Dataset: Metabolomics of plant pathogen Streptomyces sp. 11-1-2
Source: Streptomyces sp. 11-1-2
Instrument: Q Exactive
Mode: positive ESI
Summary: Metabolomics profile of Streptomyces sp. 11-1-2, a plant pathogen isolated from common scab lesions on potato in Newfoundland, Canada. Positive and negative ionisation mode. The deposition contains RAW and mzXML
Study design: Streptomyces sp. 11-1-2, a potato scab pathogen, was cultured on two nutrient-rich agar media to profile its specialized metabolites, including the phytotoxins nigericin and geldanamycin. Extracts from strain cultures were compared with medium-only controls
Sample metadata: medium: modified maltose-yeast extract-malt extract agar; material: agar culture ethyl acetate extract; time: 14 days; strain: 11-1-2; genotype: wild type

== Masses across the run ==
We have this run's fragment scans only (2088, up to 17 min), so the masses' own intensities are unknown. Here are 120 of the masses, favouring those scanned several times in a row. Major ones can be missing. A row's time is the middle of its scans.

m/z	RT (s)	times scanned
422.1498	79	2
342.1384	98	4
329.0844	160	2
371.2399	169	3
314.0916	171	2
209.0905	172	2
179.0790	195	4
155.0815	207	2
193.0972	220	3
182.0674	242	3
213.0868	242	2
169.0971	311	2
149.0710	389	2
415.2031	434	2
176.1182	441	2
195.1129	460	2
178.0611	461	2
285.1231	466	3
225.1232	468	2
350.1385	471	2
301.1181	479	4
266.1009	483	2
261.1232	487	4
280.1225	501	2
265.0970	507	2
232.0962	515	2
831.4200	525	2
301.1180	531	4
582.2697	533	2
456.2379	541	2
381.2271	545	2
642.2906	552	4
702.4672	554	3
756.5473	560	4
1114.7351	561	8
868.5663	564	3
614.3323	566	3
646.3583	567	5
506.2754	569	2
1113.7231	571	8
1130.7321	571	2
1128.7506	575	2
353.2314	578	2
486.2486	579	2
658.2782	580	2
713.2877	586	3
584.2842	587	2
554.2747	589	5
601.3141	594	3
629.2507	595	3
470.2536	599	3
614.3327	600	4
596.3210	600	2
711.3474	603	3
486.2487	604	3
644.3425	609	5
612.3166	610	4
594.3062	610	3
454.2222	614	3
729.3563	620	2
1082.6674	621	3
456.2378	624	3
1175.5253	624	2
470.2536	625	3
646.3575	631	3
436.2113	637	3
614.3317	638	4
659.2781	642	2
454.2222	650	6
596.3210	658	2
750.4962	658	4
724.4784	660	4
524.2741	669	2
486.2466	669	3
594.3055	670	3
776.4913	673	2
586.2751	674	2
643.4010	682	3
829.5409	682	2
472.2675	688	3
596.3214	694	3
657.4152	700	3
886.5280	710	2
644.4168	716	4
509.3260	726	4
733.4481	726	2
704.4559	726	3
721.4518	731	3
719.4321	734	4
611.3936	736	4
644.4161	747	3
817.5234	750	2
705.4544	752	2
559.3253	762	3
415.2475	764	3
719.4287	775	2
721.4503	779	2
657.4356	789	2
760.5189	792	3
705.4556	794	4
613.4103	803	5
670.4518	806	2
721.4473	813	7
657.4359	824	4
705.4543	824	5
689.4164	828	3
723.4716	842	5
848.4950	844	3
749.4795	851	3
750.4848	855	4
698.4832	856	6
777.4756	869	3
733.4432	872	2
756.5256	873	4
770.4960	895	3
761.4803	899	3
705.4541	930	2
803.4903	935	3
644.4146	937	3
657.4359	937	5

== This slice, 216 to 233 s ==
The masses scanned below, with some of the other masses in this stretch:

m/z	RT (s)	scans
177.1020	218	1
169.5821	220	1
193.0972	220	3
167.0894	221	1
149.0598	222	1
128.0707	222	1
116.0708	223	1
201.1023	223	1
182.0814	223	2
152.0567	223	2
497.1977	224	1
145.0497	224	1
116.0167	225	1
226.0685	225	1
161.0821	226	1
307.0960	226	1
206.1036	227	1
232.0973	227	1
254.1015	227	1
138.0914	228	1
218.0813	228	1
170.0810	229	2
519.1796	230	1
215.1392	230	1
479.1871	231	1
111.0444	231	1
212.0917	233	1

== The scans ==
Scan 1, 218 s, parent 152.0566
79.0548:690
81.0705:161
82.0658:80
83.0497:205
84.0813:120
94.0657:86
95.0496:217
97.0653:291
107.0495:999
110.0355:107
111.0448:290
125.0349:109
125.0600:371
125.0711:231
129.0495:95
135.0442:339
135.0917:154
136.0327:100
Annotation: Ion formula probably C5H6N5O+. Some main peaks are unassigned, so the spectrum may be mixed.

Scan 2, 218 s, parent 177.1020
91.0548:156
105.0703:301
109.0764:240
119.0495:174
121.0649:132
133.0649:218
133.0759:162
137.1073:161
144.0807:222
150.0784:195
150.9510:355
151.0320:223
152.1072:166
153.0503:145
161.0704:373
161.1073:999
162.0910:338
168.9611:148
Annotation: Ion formula probably C10H13N2O+.

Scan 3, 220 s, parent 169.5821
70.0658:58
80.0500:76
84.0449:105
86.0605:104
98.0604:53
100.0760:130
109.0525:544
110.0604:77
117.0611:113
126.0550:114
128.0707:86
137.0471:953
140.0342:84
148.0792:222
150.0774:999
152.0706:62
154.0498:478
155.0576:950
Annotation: Unknown.

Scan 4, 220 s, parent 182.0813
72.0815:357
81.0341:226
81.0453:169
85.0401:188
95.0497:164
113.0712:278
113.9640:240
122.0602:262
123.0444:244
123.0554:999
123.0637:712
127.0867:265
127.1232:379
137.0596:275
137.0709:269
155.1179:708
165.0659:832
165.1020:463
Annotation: Composition C9H12NO3+; not identified further. This scan alone may not settle the call. Some main peaks are unassigned, so the spectrum may be mixed.

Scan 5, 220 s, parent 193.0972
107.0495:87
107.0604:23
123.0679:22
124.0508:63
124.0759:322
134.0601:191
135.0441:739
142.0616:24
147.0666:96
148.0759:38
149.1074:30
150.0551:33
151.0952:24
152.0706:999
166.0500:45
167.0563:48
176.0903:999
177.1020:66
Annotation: Composition C10H13N2O2+; not identified further. This scan alone may not settle the call.
Peak assignments:
107.0495 C7H7O+ (C3H6N2O lost)
124.0759 C7H10NO+ (C3H3NO lost)
134.0601 C8H8NO+ (C2H5NO lost)
135.0441 C8H7O2+ (C2H6N2 lost)
152.0706 C8H10NO2+ (C2H3N lost)

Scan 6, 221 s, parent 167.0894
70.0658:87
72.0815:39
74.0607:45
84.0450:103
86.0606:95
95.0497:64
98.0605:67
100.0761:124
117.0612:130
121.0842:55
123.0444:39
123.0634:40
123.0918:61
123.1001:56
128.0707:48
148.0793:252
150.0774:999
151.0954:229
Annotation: Fragments with one fitting formula: 100.0761 C5H10NO+, 98.0605 C5H8NO+, 86.0606 C4H8NO+, 84.0450 C4H6NO+, 70.0658 C4H8N+.

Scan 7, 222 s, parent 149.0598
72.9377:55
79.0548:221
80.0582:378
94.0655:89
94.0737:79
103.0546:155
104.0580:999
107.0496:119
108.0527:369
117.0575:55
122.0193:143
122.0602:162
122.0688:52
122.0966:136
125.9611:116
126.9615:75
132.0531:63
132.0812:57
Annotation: Ion C9H9O2+, likely [M+H]+ of C9H8O2; structure open. Some main peaks are unassigned, so the spectrum may be mixed.

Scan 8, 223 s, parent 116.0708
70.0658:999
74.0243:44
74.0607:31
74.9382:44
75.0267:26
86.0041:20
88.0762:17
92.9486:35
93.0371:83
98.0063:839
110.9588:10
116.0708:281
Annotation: [M+H]+ of C5H9NO2; best candidate, uncertain: Proline, O=C(O)C1CCCN1.
Peak assignments:
70.0658 C4H8N+ (CH2O2 lost)
74.0243 C2H4NO2+ (C3H6 lost)
116.0708 C5H10NO2+ (precursor)
Structure candidates for C5H9NO2 [M+H]+, most likely first:
Proline, O=C(O)C1CCCN1, p=0.61
Allylglycine, C=CCC(N)C(=O)O, p=0.03
none of these, p=0.36

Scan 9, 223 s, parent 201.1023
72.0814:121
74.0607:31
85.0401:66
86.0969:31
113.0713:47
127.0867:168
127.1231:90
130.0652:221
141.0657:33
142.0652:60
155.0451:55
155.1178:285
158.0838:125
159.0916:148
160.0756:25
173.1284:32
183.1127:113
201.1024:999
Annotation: Composition C12H13N2O+; not identified further.

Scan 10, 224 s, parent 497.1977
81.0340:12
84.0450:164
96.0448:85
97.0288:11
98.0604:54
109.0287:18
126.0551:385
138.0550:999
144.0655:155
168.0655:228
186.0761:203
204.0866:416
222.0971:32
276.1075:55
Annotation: C19H32N2O13, seen as [M+H]+. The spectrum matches (NAG)(NAM)-None, CC(=O)NC1C(OC2C(CO)OC(O)C(NC(C)=O)C2OC(C)C(=O)O)OC(CO)C(O)C1O (MSI level 2).
Peak assignments:
84.0450 C4H6NO+
98.0604 C5H8NO+
126.0551 C6H8NO2+
138.0550 C7H8NO2+
144.0655 C6H10NO3+
168.0655 C8H10NO3+
186.0761 C8H12NO4+
204.0866 C8H14NO5+ HexNAc oxonium
276.1075 C11H18NO7+ (*C1C(CO)OC(O)C(NC(C)=O)C1OC(C)C(=O)O)

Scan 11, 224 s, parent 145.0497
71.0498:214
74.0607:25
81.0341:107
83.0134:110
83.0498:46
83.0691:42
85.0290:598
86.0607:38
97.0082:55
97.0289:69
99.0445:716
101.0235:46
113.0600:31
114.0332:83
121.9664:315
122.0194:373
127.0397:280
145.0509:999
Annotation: Composition C6H9O4+; not identified further.
Peak assignments:
71.0498 C4H7O+ (C2H2O3 lost)
81.0341 C5H5O+ (CH2O2 + H2O lost)
83.0134 C4H3O2+ (C2H6O2 lost)
83.0498 C5H7O+ (CH2O3 lost)
85.0290 C4H5O2+ (C2H4O2 lost)
97.0289 C5H5O2+ (CH4O2 lost)
99.0445 C5H7O2+ (CH2O2 lost)
101.0235 C4H5O3+ (C2H4O lost)
127.0397 C6H7O3+ (H2O lost)
145.0509 C6H9O4+ (precursor)

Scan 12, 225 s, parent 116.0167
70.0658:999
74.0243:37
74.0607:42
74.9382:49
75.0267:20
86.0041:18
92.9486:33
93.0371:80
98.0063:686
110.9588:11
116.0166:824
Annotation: Mass differences fit H2O to 98.0063.

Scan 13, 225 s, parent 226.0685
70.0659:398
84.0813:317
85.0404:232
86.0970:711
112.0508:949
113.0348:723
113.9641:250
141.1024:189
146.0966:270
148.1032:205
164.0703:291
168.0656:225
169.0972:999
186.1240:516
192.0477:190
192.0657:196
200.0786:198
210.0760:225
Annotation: Ion formula probably C8H13NNaO5+. This ion alone may not settle the call. Some main peaks are unassigned, so the spectrum may be mixed.

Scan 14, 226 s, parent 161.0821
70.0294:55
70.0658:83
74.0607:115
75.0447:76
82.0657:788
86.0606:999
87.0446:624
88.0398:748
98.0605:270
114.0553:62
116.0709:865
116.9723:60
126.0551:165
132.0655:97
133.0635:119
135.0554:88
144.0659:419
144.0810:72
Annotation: Ion formula probably C8H9N4+. The call may need more than this one scan. Some main peaks are unassigned, so the spectrum may be mixed.

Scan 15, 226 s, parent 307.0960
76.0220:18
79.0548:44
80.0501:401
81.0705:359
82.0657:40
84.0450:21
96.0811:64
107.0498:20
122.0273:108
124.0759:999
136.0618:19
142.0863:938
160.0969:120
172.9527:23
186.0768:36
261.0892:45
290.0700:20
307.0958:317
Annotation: Ion C11H19N2O6S+, likely [M+H]+ of C11H18N2O6S; structure open.
Peak assignments:
79.0548 C6H7+
80.0501 C5H6N+
81.0705 C6H9+
96.0811 C6H10N+
122.0273 C3H8NO2S+
124.0759 C7H10NO+
142.0863 C7H12NO2+
160.0969 C7H14NO3+
307.0958 C11H19N2O6S+ (precursor)

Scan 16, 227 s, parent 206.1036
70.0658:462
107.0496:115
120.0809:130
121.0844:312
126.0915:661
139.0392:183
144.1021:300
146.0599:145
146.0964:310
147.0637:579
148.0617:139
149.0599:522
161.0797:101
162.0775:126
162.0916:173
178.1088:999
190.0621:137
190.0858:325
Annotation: Mass differences fit CO to 178.1088. Fragments with one fitting formula: 162.0775 C7H8N5+, 148.0617 C6H6N5+, 146.0964 C10H12N+, 146.0599 C9H8NO+, 144.1021 C7H14NO2+, 126.0915 C7H12NO+.

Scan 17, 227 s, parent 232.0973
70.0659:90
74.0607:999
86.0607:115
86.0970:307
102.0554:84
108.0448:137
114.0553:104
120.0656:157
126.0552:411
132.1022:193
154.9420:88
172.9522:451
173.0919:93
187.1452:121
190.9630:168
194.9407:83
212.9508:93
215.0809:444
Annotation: Fragments with one fitting formula: 126.0552 C6H8NO2+, 114.0553 C5H8NO2+, 108.0448 C6H6NO+, 86.0607 C4H8NO+, 74.0607 C3H8NO+.

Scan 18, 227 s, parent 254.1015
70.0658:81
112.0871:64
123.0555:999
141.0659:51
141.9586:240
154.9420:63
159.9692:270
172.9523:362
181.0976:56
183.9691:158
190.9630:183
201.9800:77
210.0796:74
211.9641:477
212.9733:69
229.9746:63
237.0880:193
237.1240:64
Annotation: Fragments with one fitting formula: 123.0555 C6H7N2O+, 112.0871 C5H10N3+, 70.0658 C4H8N+.

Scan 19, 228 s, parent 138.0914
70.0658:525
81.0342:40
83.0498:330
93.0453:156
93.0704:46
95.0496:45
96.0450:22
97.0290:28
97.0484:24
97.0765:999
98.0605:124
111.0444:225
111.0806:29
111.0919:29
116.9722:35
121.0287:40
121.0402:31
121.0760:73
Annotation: Ion formula probably C8H12NO+. Some main peaks are unassigned, so the spectrum may be mixed.

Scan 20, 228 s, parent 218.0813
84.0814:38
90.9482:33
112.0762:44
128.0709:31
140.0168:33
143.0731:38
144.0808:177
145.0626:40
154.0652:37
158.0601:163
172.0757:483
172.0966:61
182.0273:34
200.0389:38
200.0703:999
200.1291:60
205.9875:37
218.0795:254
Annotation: Ion C12H12NO3+, likely [M+H]+ of C12H11NO3; structure open.
Peak assignments:
144.0808 C10H10N+ (C2H2O3 lost)
158.0601 C10H8NO+ (C2H4O2 lost)
172.0757 C11H10NO+ (CH2O2 lost)
200.0703 C12H10NO2+ (H2O lost)
218.0795 C12H12NO3+ (precursor)

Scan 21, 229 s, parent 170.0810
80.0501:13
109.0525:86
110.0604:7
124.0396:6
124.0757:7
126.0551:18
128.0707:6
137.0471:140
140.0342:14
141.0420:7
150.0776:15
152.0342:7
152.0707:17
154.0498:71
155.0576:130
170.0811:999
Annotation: Ion C8H12NO3+, likely [M+H]+ of C8H11NO3; structure open.
Peak assignments:
80.0501 C5H6N+ (C3H6O3 lost)
109.0525 C6H7NO+•
110.0604 C6H8NO+ (C2H4O2 lost)
124.0396 C6H6NO2+ (C2H6O lost)
124.0757 C7H10NO+ (CH2O2 lost)
126.0551 C6H8NO2+ (C2H4O lost)
128.0707 C6H10NO2+ (C2H2O lost)
137.0471 C7H7NO2+•
140.0342 C6H6NO3+ (C2H6 lost)
152.0707 C8H10NO2+ (H2O lost)
154.0498 C7H8NO3+ (CH4 lost)
155.0576 C7H9NO3+•
170.0811 C8H12NO3+ (precursor)

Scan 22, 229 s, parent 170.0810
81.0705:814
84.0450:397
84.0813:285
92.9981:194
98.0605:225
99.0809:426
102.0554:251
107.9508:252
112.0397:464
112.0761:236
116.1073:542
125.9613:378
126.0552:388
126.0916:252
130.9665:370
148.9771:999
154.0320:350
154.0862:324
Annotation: Ion formula probably C8H12NO3+.
Peak assignments:
81.0705 C6H9+ (C2H3NO3 lost)
84.0450 C4H6NO+ (C4H6O2 lost)
84.0813 C5H10N+ (C3H2O3 lost)
98.0605 C5H8NO+ (C3H4O2 lost)
99.0809 C6H11O+ (C2HNO2 lost)
102.0554 C4H8NO2+ (C4H4O lost)
112.0397 C5H6NO2+ (C3H6O lost)
112.0761 C6H10NO+ (C2H2O2 lost)
126.0552 C6H8NO2+ (C2H4O lost)
126.0916 C7H12NO+ (CO2 lost)

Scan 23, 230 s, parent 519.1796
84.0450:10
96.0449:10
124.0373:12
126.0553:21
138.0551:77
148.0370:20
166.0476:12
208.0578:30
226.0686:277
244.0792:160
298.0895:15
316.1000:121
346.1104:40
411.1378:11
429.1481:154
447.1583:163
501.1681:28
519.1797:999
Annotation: Likely (NAG)(NAM)-None, CC(=O)NC1C(OC2C(CO)OC(O)C(NC(C)=O)C2OC(C)C(=O)O)OC(CO)C(O)C1O (C19H32N2O13, [M+Na]+).
Peak assignments:
124.0373 C4H7NNaO2+
126.0553 C6H8NO2+
138.0551 C7H8NO2+
148.0370 C6H7NNaO2+
166.0476 C6H9NNaO3+
208.0578 C8H11NNaO4+
226.0686 C8H13NNaO5+
244.0792 C8H15NNaO6+
298.0895 C11H17NNaO7+
316.1000 C11H19NNaO8+
346.1104 C12H21NNaO9+
411.1378 C16H24N2NaO9+
429.1481 C16H26N2NaO10+ (C3H6O3 lost)
447.1583 C16H28N2NaO11+ (C3H4O2 lost)
519.1797 C19H32N2NaO13+ (precursor)
Structure candidates for C19H32N2O13 [M+Na]+, most likely first:
(NAG)(NAM)-None, CC(=O)NC1C(OC2C(CO)OC(O)C(NC(C)=O)C2OC(C)C(=O)O)OC(CO)C(O)C1O, p=0.75
CC(=O)NC(C=O)C(OC(C)C(=O)O)C(OC1OC(CO)C(O)C(O)C1NC(C)=O)C(O)CO, p=0.10
beta-MurNAc-(1->4)-GlcpNAc, CC(=O)NC1C(O)OC(CO)C(OC2OC(CO)C(O)C(OC(C)C(=O)O)C2NC(C)=O)C1O, p=0.03
none of these, p=0.12

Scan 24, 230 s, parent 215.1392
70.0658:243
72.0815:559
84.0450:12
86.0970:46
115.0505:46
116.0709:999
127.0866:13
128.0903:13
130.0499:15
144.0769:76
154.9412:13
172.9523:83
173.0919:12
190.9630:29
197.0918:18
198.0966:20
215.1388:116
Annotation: Likely Valylproline, CC(C)C(N)C(=O)N1CCCC1C(=O)O or a close isomer (C10H18N2O3, [M+H]+).
Peak assignments:
70.0658 C4H8N+
72.0815 C4H10N+
86.0970 C5H12N+
115.0505 C4H7N2O2+
116.0709 C5H10NO2+ (C5H9NO lost)
215.1388 C10H19N2O3+ (precursor)

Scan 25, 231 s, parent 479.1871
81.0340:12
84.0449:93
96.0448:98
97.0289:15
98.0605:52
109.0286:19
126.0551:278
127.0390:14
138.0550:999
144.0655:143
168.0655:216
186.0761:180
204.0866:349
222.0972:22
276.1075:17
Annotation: Likely (NAG)(NAM)-None, CC(=O)NC1C(OC2C(CO)OC(O)C(NC(C)=O)C2OC(C)C(=O)O)OC(CO)C(O)C1O or a close isomer (C19H32N2O13, [M+H-H2O]+).
Peak assignments:
84.0449 C4H6NO+
96.0448 C5H6NO+
98.0605 C5H8NO+
126.0551 C6H8NO2+
138.0550 C7H8NO2+
144.0655 C6H10NO3+
168.0655 C8H10NO3+
186.0761 C8H12NO4+
204.0866 C8H14NO5+
Structure candidates, most likely first:
(NAG)(NAM)-None, CC(=O)NC1C(OC2C(CO)OC(O)C(NC(C)=O)C2OC(C)C(=O)O)OC(CO)C(O)C1O as [M+H-H2O]+, p=0.35
(NAG)(anNAM)-None, CC(=O)NC1C(OC2C3COC(O3)C(NC(C)=O)C2OC(C)C(=O)O)OC(CO)C(O)C1O as [M+H]+, p=0.07
beta-MurNAc-(1->4)-GlcpNAc, CC(=O)NC1C(O)OC(CO)C(OC2OC(CO)C(O)C(OC(C)C(=O)O)C2NC(C)=O)C1O as [M+H-H2O]+, p=0.07
CC(=O)NC1C(OC(=O)C(C)OC2C(O)C(CO)OC(O)C2NC(C)=O)OC(CO)C(O)C1O as [M+H-H2O]+, p=0.03
none of these, p=0.48

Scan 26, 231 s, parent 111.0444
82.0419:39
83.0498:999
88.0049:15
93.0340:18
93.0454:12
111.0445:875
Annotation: Ion C6H7O2+, likely [M+H]+ of C6H6O2; structure open.
Peak assignments:
83.0498 C5H7O+ (CO lost)
111.0445 C6H7O2+ (precursor)
Structure candidates for C6H6O2 [M+H]+, most likely first:
5-Methylfurfural, Cc1ccc(C=O)o1, p=0.24
2-Furanacetaldehyde, O=CCc1ccco1, p=0.06
Hydroquinone, Oc1ccc(O)cc1, p=0.05
Resorcinol, Oc1cccc(O)c1, p=0.03
4-methylfuran-2-carbaldehyde, Cc1coc(C=O)c1, p=0.03
none of these, p=0.59

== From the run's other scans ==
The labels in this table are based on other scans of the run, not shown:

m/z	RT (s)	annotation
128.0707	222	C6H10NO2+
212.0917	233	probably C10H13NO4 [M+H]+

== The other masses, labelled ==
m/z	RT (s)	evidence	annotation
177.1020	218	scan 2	tentatively C10H13N2O+
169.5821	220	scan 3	not assigned
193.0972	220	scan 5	probably C10H13N2O2+
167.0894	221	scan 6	not assigned
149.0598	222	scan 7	probably C9H8O2 [M+H]+ (the spectrum may be mixed)
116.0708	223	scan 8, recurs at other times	tentatively Proline, C5H9NO2 [M+H]+ (perhaps background, or a peak's tail)
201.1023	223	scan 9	probably C12H13N2O+
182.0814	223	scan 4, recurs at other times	probably C9H12NO3+ (the spectrum may be mixed) (perhaps background, or a peak's tail)
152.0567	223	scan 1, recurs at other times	tentatively C5H6N5O+ (the spectrum may be mixed) (perhaps background, or a peak's tail)
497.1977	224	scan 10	putatively (NAG)(NAM)-None, C19H32N2O13 [M+H]+
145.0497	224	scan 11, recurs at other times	C6H9O4+ (perhaps background, or a peak's tail)
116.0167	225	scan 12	not assigned
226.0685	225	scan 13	tentatively C8H13NNaO5+ (the spectrum may be mixed)
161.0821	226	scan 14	tentatively C8H9N4+ (the spectrum may be mixed)
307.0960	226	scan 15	probably C11H18N2O6S [M+H]+
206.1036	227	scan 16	not assigned
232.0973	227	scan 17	not assigned
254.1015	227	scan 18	not assigned
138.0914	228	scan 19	tentatively C8H12NO+ (the spectrum may be mixed)
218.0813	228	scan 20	probably C12H11NO3 [M+H]+
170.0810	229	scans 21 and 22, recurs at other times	probably C8H11NO3 [M+H]+ (perhaps background, or a peak's tail)
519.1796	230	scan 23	likely (NAG)(NAM)-None, C19H32N2O13 [M+Na]+
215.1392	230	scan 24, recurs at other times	likely Valylproline or an isomer, C10H18N2O3 [M+H]+ (perhaps background, or a peak's tail)
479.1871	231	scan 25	likely (NAG)(NAM)-None or an isomer, C19H32N2O13 [M+H-H2O]+
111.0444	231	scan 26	probably C6H6O2 [M+H]+